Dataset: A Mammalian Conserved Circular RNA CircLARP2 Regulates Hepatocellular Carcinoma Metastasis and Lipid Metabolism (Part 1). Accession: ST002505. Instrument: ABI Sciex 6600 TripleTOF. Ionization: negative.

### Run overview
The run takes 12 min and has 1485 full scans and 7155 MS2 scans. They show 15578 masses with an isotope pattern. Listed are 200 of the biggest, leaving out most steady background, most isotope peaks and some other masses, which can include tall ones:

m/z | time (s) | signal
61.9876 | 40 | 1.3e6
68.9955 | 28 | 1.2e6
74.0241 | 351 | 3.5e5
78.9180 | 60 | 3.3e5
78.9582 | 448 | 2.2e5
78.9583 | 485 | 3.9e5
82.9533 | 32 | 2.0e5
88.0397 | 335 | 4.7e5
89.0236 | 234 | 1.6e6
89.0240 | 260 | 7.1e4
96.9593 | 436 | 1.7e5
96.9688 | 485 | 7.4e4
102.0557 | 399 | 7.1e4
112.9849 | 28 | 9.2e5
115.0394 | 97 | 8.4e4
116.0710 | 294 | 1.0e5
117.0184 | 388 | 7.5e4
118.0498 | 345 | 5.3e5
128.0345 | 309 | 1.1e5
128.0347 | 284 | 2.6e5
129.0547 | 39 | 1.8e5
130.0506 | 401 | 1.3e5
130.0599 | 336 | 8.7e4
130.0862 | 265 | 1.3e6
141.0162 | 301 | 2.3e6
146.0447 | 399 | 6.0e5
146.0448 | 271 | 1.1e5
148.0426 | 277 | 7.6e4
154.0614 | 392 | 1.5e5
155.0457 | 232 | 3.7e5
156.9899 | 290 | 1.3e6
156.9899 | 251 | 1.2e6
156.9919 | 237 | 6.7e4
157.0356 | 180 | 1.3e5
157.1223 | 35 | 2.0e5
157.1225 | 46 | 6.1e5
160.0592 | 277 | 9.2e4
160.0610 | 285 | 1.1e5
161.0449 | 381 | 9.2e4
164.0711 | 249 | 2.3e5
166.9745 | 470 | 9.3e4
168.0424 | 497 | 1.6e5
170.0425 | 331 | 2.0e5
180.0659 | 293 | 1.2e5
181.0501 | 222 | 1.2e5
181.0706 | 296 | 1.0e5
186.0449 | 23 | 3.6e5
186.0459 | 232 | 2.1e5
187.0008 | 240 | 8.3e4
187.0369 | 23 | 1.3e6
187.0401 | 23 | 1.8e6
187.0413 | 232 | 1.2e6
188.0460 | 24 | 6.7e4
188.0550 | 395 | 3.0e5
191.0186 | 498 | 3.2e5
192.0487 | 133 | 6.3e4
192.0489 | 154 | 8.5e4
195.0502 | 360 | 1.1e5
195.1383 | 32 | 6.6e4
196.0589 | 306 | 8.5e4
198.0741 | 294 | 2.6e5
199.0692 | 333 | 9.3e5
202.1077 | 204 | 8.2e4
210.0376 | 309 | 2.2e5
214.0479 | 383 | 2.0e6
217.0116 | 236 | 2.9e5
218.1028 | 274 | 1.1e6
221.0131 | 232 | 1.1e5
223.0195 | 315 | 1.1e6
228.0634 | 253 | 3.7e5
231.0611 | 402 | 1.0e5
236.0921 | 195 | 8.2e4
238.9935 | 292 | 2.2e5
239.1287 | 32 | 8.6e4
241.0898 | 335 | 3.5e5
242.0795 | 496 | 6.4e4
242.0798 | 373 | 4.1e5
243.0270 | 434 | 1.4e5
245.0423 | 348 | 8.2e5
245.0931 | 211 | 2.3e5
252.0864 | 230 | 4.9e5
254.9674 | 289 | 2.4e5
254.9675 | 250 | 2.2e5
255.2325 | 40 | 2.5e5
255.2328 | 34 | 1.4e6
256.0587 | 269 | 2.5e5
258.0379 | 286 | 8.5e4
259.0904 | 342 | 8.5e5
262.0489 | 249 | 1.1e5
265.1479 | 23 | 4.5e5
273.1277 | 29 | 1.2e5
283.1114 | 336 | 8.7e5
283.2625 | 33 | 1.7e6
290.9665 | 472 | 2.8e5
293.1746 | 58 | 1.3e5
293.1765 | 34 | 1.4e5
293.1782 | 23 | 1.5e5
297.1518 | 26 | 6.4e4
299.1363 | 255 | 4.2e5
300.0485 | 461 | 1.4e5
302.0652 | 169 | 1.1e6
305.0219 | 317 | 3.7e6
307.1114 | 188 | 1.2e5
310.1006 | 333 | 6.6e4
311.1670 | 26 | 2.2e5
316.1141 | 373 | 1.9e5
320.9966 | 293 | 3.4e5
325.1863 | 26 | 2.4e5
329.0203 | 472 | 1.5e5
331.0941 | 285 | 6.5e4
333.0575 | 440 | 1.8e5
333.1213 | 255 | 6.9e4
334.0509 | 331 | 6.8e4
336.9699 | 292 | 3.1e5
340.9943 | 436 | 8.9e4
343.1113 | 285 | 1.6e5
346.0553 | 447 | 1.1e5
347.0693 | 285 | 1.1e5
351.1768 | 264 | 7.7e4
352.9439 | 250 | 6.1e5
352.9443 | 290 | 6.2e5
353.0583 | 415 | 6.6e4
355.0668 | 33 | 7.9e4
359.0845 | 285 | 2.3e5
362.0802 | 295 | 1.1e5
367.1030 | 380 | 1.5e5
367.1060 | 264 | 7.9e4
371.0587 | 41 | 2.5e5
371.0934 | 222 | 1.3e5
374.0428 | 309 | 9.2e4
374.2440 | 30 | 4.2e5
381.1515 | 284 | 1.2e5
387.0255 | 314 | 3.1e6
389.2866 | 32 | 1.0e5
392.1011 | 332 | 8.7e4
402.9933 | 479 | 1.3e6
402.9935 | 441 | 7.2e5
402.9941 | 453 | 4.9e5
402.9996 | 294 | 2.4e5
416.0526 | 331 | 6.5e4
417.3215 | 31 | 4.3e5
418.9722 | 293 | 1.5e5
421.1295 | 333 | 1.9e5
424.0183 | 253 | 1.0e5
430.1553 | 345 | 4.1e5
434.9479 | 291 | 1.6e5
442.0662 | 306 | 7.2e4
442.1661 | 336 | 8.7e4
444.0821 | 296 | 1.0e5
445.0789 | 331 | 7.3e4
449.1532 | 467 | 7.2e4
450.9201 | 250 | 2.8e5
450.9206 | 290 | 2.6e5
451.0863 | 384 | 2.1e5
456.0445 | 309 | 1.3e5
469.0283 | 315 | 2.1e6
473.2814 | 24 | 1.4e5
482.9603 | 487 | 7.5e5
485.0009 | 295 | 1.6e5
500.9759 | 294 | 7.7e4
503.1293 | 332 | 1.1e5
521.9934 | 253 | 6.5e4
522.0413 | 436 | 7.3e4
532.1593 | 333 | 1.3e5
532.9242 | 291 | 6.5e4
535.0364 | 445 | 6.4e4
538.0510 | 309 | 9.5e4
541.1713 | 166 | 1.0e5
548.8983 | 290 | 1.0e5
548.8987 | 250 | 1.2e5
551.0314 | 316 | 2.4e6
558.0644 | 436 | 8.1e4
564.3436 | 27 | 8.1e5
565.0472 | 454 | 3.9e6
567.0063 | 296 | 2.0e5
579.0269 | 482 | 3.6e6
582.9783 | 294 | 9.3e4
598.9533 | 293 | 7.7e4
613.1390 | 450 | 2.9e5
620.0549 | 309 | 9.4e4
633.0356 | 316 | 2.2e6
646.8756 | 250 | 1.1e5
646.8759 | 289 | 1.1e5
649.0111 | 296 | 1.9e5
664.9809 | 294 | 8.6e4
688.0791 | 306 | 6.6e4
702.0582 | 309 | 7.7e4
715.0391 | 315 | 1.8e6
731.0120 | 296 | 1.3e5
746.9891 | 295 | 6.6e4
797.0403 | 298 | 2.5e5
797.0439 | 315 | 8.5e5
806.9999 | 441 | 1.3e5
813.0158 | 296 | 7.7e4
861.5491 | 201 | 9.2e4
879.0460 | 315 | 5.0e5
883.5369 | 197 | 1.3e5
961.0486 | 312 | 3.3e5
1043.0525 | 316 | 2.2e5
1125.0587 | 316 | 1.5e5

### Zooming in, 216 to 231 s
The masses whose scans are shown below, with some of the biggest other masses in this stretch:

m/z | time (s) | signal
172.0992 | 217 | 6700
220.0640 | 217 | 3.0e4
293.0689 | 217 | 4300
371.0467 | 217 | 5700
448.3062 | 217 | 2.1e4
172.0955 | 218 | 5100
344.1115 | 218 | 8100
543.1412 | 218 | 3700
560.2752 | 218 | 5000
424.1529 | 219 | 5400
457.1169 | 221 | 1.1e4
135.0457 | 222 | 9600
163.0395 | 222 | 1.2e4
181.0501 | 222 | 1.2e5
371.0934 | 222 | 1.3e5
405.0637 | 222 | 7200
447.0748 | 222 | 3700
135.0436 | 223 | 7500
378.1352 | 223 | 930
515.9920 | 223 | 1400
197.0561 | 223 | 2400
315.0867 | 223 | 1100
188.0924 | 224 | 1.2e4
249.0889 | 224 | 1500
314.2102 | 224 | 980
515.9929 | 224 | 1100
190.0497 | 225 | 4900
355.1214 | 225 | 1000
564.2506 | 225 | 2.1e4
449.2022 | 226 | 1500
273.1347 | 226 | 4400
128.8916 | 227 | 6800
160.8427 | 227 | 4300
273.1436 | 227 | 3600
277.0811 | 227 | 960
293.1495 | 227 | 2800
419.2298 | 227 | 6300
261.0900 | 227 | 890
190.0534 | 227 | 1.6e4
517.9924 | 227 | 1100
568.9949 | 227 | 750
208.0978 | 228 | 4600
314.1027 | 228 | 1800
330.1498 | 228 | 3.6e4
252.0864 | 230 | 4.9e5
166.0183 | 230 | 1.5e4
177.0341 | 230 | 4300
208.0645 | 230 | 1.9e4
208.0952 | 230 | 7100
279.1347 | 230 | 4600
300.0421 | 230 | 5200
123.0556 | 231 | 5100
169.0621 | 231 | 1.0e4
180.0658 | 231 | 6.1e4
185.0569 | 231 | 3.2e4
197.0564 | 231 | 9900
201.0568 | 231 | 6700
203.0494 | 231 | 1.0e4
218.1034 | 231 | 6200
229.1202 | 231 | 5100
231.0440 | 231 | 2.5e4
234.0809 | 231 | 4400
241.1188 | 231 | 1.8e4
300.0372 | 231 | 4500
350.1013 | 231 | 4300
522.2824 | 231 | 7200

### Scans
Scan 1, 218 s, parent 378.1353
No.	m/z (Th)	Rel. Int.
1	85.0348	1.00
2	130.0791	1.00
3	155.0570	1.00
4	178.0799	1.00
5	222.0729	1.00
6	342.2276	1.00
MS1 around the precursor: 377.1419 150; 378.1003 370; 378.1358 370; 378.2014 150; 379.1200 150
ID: Best ion formula, uncertain: C22H20NO5-. This scan alone may not settle the call. Some main peaks are unassigned, so the spectrum may be mixed. The spectrum may be mixed.

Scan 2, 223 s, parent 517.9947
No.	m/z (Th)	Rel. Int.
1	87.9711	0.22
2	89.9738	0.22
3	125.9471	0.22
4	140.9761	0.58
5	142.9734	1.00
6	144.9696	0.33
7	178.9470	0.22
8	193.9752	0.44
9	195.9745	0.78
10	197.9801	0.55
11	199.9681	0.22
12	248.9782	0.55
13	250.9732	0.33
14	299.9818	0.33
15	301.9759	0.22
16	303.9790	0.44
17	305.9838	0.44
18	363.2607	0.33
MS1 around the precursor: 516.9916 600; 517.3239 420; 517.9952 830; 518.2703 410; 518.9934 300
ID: Likely inorganic or metal-containing ion. The spectrum may be mixed.

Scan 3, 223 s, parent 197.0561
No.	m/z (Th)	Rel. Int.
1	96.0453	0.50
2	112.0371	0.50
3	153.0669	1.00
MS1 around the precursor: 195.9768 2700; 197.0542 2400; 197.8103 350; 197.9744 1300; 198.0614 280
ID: C8H9N2O4-; most likely C8H10N2O4 as [M-H]-. No structure assigned.
Fragment ions:
m/z 96.0453 C5H6NO- loss of C3H3NO3
m/z 153.0669 C7H9N2O2- loss of CO2

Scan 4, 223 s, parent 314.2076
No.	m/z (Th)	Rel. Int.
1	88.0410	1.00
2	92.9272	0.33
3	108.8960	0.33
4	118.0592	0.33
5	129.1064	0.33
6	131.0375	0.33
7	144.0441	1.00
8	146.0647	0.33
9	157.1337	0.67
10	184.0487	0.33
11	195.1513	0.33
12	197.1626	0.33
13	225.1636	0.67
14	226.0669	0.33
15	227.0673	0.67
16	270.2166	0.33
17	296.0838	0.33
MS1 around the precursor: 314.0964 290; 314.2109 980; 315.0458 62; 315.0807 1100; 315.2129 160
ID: [M-H]- of C15H29N3O4; a weak lead is Leu-Ala-Leu, CC(C)CC(N)C(=O)NC(C)C(=O)NC(CC(C)C)C(=O)O or something close to it.

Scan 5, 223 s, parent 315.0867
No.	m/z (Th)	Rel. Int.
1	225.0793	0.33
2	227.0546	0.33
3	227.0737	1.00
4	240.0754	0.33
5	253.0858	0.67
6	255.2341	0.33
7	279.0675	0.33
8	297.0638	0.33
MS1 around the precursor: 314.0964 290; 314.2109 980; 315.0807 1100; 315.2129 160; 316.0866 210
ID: Best ion formula, uncertain: C17H15O6-. Some main peaks are unassigned, so the spectrum may be mixed.

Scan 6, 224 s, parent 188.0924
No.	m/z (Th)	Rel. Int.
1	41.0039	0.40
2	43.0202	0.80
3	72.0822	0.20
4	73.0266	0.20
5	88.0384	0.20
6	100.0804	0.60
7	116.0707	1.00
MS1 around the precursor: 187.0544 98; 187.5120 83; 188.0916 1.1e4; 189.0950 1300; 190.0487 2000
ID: Best ion formula, uncertain: C8H14NO4-. This scan alone may not settle the call.

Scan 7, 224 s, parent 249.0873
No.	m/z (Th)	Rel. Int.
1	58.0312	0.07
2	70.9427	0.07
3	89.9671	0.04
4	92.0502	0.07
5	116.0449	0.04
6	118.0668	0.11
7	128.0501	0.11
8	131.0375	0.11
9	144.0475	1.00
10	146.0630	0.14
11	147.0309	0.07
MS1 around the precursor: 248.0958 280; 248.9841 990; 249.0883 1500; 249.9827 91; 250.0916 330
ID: Ion formula C12H13N2O4-; adduct and structure open. This scan alone may not settle the call. Some main peaks are unassigned, so the spectrum may be mixed.

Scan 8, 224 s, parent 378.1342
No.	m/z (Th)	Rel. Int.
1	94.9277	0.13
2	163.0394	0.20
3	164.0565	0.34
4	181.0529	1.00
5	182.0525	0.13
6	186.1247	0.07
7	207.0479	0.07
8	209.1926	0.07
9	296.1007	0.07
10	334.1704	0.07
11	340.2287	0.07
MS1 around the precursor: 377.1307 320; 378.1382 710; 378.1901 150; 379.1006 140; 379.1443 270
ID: Best ion formula, uncertain: C22H20NO5-.
Fragment ions:
m/z 163.0394 C9H7O3-
m/z 164.0565 C5H10NO5-
m/z 181.0529 C12H7NO-•

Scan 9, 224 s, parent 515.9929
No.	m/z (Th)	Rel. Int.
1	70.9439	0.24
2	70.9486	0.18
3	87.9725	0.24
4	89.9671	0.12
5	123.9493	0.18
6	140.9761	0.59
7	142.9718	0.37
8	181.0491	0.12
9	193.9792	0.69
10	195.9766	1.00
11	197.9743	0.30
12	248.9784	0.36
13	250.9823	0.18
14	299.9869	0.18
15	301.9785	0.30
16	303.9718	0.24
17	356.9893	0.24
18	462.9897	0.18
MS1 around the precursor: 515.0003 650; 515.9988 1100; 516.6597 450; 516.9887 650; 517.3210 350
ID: Likely inorganic or metal-containing ion.

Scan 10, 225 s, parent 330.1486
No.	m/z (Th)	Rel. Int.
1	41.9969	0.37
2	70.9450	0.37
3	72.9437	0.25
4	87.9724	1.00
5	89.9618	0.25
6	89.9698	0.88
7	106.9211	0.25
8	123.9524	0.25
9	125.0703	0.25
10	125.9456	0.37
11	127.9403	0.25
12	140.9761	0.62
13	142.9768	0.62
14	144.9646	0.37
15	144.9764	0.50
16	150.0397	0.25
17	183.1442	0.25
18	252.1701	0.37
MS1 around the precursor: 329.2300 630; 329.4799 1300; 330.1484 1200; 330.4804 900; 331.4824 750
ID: Best ion formula, uncertain: C14H24N3O4S-. This scan alone may not settle the call. Some main peaks are unassigned, so the spectrum may be mixed. The spectrum may be mixed.

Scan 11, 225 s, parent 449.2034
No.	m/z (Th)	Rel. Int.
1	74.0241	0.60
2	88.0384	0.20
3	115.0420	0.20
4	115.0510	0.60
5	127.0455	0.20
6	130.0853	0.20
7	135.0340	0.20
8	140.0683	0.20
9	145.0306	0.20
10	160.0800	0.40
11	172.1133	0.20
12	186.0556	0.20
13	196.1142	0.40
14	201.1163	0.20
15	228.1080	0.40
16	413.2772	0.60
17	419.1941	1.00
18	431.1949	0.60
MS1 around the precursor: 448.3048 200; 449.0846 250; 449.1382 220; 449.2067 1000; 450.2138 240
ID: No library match. Tentative formulas, best first: C21H29N4O7-, score 0.16. Losses from the precursor: CH2O to 419.1941. Small ions: 172.1133 C12H14N-, 74.0241 C2H4NO2-.

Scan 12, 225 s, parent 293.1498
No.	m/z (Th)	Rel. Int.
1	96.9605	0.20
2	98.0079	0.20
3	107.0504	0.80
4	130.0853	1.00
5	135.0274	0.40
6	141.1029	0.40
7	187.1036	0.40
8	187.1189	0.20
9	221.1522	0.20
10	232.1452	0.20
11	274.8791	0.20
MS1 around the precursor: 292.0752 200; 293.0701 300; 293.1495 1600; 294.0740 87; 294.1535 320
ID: Best ion formula, uncertain: C15H21N2O4-. This scan alone may not settle the call. Some main peaks are unassigned, so the spectrum may be mixed.

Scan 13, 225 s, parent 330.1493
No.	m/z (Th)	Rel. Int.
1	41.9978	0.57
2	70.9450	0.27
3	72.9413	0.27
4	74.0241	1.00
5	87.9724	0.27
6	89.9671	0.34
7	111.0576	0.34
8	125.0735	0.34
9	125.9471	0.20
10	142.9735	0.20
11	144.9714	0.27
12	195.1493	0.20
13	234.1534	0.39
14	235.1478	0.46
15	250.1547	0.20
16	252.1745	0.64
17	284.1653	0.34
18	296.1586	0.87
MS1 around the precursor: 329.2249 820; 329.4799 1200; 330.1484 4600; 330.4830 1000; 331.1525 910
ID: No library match. No confident formula. Small ions: 74.0241 C2H4NO2-.

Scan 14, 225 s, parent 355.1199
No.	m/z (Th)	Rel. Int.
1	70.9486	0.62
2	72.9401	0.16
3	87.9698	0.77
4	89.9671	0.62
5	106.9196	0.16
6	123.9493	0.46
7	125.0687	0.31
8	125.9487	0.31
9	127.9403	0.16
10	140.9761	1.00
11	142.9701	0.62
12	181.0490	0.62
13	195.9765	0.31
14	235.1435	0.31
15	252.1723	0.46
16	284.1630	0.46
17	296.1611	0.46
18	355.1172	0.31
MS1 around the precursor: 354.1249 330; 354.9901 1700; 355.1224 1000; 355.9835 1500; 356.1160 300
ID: Best ion formula, uncertain: C20H19O6-. This scan alone may not settle the call. Some main peaks are unassigned, so the spectrum may be mixed. The spectrum may be mixed.

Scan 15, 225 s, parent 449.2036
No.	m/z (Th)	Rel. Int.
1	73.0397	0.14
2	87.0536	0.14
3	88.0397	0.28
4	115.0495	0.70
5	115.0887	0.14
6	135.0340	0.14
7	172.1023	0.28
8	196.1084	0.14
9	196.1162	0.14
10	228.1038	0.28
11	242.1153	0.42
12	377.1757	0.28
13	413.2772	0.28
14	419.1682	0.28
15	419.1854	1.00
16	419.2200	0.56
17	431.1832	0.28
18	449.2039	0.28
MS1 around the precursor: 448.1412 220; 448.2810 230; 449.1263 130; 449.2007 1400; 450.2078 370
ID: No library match. No confident formula. Small ions: 88.0397 C3H6NO2-, 73.0397 C2H5N2O-.

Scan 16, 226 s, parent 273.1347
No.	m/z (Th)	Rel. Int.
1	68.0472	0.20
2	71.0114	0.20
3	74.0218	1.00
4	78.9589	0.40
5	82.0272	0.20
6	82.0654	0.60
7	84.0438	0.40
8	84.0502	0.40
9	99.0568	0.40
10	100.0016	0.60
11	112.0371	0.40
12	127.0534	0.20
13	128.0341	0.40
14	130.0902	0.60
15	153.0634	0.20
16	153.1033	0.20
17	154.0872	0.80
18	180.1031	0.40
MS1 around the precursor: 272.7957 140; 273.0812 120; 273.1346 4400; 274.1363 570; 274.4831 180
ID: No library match. No confident formula. Small ions: 99.0568 C4H7N2O-, 82.0654 C5H8N-.

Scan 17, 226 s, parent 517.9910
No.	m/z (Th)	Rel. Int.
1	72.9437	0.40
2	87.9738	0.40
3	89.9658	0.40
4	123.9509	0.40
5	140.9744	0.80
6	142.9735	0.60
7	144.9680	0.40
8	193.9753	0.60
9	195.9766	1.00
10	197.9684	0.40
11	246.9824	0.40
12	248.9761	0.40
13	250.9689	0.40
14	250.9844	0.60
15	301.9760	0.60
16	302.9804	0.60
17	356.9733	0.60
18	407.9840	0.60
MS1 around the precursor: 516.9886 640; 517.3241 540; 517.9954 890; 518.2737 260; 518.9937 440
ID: Likely inorganic or metal-containing ion. The spectrum may be mixed.

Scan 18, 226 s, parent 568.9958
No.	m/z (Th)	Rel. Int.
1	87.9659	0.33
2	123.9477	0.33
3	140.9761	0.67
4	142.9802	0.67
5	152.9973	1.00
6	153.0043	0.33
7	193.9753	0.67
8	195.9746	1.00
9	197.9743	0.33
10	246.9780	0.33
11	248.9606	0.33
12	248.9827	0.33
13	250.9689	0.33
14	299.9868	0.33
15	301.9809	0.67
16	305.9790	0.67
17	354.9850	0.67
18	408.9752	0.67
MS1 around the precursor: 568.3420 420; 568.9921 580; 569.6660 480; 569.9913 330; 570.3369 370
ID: Likely inorganic or metal-containing ion. The spectrum may be mixed.

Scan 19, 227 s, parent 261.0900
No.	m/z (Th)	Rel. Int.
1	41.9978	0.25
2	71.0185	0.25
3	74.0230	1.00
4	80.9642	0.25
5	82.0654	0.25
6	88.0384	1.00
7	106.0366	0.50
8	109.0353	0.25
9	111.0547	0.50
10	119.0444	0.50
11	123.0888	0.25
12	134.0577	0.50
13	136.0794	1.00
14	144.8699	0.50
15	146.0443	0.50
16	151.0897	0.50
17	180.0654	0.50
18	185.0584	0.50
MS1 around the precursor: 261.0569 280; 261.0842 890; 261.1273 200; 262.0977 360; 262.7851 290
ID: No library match. No confident formula. Small ions: 82.0654 C5H8N-.

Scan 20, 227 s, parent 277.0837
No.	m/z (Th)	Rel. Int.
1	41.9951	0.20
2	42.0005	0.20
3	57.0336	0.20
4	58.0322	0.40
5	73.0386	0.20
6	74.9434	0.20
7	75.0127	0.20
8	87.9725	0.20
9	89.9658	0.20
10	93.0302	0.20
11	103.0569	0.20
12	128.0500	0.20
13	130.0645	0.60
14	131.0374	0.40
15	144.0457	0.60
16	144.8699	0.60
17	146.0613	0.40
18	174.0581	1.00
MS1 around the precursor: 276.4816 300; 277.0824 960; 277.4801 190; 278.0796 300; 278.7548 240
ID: Ion formula C13H13N2O5-; adduct and structure open. This scan alone may not settle the call. Some main peaks are unassigned, so the spectrum may be mixed.

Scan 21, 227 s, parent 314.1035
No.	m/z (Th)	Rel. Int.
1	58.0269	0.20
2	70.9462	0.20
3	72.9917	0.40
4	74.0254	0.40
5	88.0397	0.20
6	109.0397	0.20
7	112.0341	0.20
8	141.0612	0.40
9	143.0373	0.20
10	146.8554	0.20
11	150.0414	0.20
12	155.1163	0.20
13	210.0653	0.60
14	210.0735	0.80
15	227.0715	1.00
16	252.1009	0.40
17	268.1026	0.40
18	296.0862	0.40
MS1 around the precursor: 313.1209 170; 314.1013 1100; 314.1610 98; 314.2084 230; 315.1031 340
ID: Best ion formula, uncertain: C17H16NO5-.

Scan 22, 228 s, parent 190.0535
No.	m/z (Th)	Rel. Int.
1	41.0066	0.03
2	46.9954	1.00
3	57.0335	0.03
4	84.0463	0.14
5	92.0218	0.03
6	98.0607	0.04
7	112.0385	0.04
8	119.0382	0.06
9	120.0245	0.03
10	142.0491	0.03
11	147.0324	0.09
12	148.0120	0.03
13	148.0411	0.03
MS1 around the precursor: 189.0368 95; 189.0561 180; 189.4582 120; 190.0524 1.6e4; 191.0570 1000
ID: C7H13NO3S, seen as [M-H]-. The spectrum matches N-acetyl-dl-methionine, CSCCC(NC(C)=O)C(=O)O (MSI level 2). Compound class: Organic acids and derivatives > Carboxylic acids and derivatives.
Fragment ions:
m/z 46.9954 CH3S- loss of C6H9NO3
m/z 57.0335 C3H5O- loss of C4H7NO2S
m/z 84.0463 C4H6NO- loss of C3H6O2S
m/z 98.0607 C5H8NO- loss of C2H4O2S

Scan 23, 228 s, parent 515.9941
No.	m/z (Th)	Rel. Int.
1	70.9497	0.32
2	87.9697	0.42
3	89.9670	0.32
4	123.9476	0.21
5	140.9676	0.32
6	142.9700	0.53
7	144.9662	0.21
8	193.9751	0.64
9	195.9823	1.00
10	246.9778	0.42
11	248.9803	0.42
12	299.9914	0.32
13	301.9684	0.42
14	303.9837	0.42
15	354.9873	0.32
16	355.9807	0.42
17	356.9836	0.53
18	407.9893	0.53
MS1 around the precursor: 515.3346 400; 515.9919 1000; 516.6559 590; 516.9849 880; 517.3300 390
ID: Likely inorganic or metal-containing ion. The spectrum may be mixed.

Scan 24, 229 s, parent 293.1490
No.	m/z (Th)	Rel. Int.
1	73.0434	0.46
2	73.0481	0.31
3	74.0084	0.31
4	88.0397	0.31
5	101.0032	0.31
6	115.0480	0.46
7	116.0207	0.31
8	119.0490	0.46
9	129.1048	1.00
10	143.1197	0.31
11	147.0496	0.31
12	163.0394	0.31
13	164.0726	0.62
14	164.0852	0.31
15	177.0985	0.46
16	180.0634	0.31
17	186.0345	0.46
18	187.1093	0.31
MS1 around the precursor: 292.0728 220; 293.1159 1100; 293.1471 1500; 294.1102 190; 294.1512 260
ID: Best ion formula, uncertain: C15H21N2O4-.

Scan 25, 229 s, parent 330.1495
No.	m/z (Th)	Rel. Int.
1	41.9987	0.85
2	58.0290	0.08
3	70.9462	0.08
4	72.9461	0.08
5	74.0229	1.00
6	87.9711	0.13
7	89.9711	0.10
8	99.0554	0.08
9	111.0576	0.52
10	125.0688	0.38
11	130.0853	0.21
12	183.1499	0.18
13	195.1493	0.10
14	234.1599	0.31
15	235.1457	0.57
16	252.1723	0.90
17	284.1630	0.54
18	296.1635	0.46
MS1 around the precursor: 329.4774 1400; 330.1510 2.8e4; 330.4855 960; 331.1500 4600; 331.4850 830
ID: C14H24N3O4S-; most likely C14H25N3O4S as [M-H]-. No structure assigned.
Fragment ions:
m/z 41.9987 CNO-
m/z 58.0290 C2H4NO-
m/z 99.0554 C4H7N2O-
m/z 183.1499 C10H19N2O- loss of C4H5NO3S
m/z 195.1493 C11H19N2O- loss of C3H5NO3S
m/z 234.1599 C13H20N3O- loss of CH4O3S
m/z 235.1457 C13H19N2O2- loss of CH5NO2S
m/z 252.1723 C13H22N3O2- loss of CH2O2S
m/z 284.1630 C13H22N3O4- loss of CH2S

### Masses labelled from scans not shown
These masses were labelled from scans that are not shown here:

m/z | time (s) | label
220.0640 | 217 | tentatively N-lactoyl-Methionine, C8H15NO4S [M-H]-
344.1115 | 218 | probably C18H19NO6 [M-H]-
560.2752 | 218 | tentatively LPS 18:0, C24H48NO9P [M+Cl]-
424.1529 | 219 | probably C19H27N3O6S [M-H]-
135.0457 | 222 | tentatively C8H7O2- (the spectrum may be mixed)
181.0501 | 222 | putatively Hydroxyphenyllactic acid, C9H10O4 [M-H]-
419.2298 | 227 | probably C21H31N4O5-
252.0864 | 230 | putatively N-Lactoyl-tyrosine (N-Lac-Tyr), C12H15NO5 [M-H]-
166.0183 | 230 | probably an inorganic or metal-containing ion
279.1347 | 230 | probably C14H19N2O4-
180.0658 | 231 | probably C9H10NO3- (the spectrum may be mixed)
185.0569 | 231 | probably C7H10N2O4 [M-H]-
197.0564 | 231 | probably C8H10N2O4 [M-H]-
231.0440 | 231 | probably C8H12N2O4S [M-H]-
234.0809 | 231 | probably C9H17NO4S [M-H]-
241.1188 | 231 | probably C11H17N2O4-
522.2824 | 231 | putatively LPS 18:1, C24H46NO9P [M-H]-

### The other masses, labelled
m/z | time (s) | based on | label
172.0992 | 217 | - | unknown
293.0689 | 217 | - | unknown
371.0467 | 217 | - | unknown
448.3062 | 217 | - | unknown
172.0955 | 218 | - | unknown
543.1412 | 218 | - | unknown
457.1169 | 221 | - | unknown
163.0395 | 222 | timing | probably [M-H-H2O]- of the molecule that gives 181.0501 (putatively Hydroxyphenyllactic acid)
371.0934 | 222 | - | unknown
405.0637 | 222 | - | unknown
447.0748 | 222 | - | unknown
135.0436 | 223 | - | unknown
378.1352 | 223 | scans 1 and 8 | tentatively C22H20NO5- (the spectrum may be mixed)
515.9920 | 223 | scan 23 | probably an inorganic or metal-containing ion
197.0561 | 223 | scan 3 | probably C8H10N2O4 [M-H]-
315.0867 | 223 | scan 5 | tentatively C17H15O6- (the spectrum may be mixed)
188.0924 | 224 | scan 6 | tentatively C8H14NO4-
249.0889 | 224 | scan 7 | probably C12H13N2O4- (the spectrum may be mixed)
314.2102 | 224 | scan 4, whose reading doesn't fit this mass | unknown
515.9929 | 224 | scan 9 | probably an inorganic or metal-containing ion
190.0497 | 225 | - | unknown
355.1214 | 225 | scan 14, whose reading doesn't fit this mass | unknown
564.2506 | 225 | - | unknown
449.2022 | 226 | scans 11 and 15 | unknown
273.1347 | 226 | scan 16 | unknown
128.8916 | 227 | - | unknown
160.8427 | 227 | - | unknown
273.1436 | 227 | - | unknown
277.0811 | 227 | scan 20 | probably C13H13N2O5- (the spectrum may be mixed)
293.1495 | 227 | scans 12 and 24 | tentatively C15H21N2O4- (the spectrum may be mixed)
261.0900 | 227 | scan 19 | unknown
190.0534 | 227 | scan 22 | putatively N-acetyl-dl-methionine, C7H13NO3S [M-H]-
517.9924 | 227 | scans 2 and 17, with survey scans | probably an isotope peak of 515.9920
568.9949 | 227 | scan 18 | probably an inorganic or metal-containing ion
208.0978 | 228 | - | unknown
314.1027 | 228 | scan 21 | tentatively C17H16NO5-
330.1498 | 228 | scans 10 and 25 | probably C14H25N3O4S [M-H]-
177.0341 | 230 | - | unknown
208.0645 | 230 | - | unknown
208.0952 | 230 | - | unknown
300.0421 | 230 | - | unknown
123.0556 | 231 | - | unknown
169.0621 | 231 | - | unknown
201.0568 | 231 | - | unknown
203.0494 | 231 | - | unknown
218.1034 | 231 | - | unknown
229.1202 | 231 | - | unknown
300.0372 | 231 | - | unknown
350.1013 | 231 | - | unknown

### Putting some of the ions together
- At 222 s, 2 masses probably come from one molecule, putatively Hydroxyphenyllactic acid (C9H10O4): 181.0501 [M-H]- and 163.0395 [M-H-H2O]-.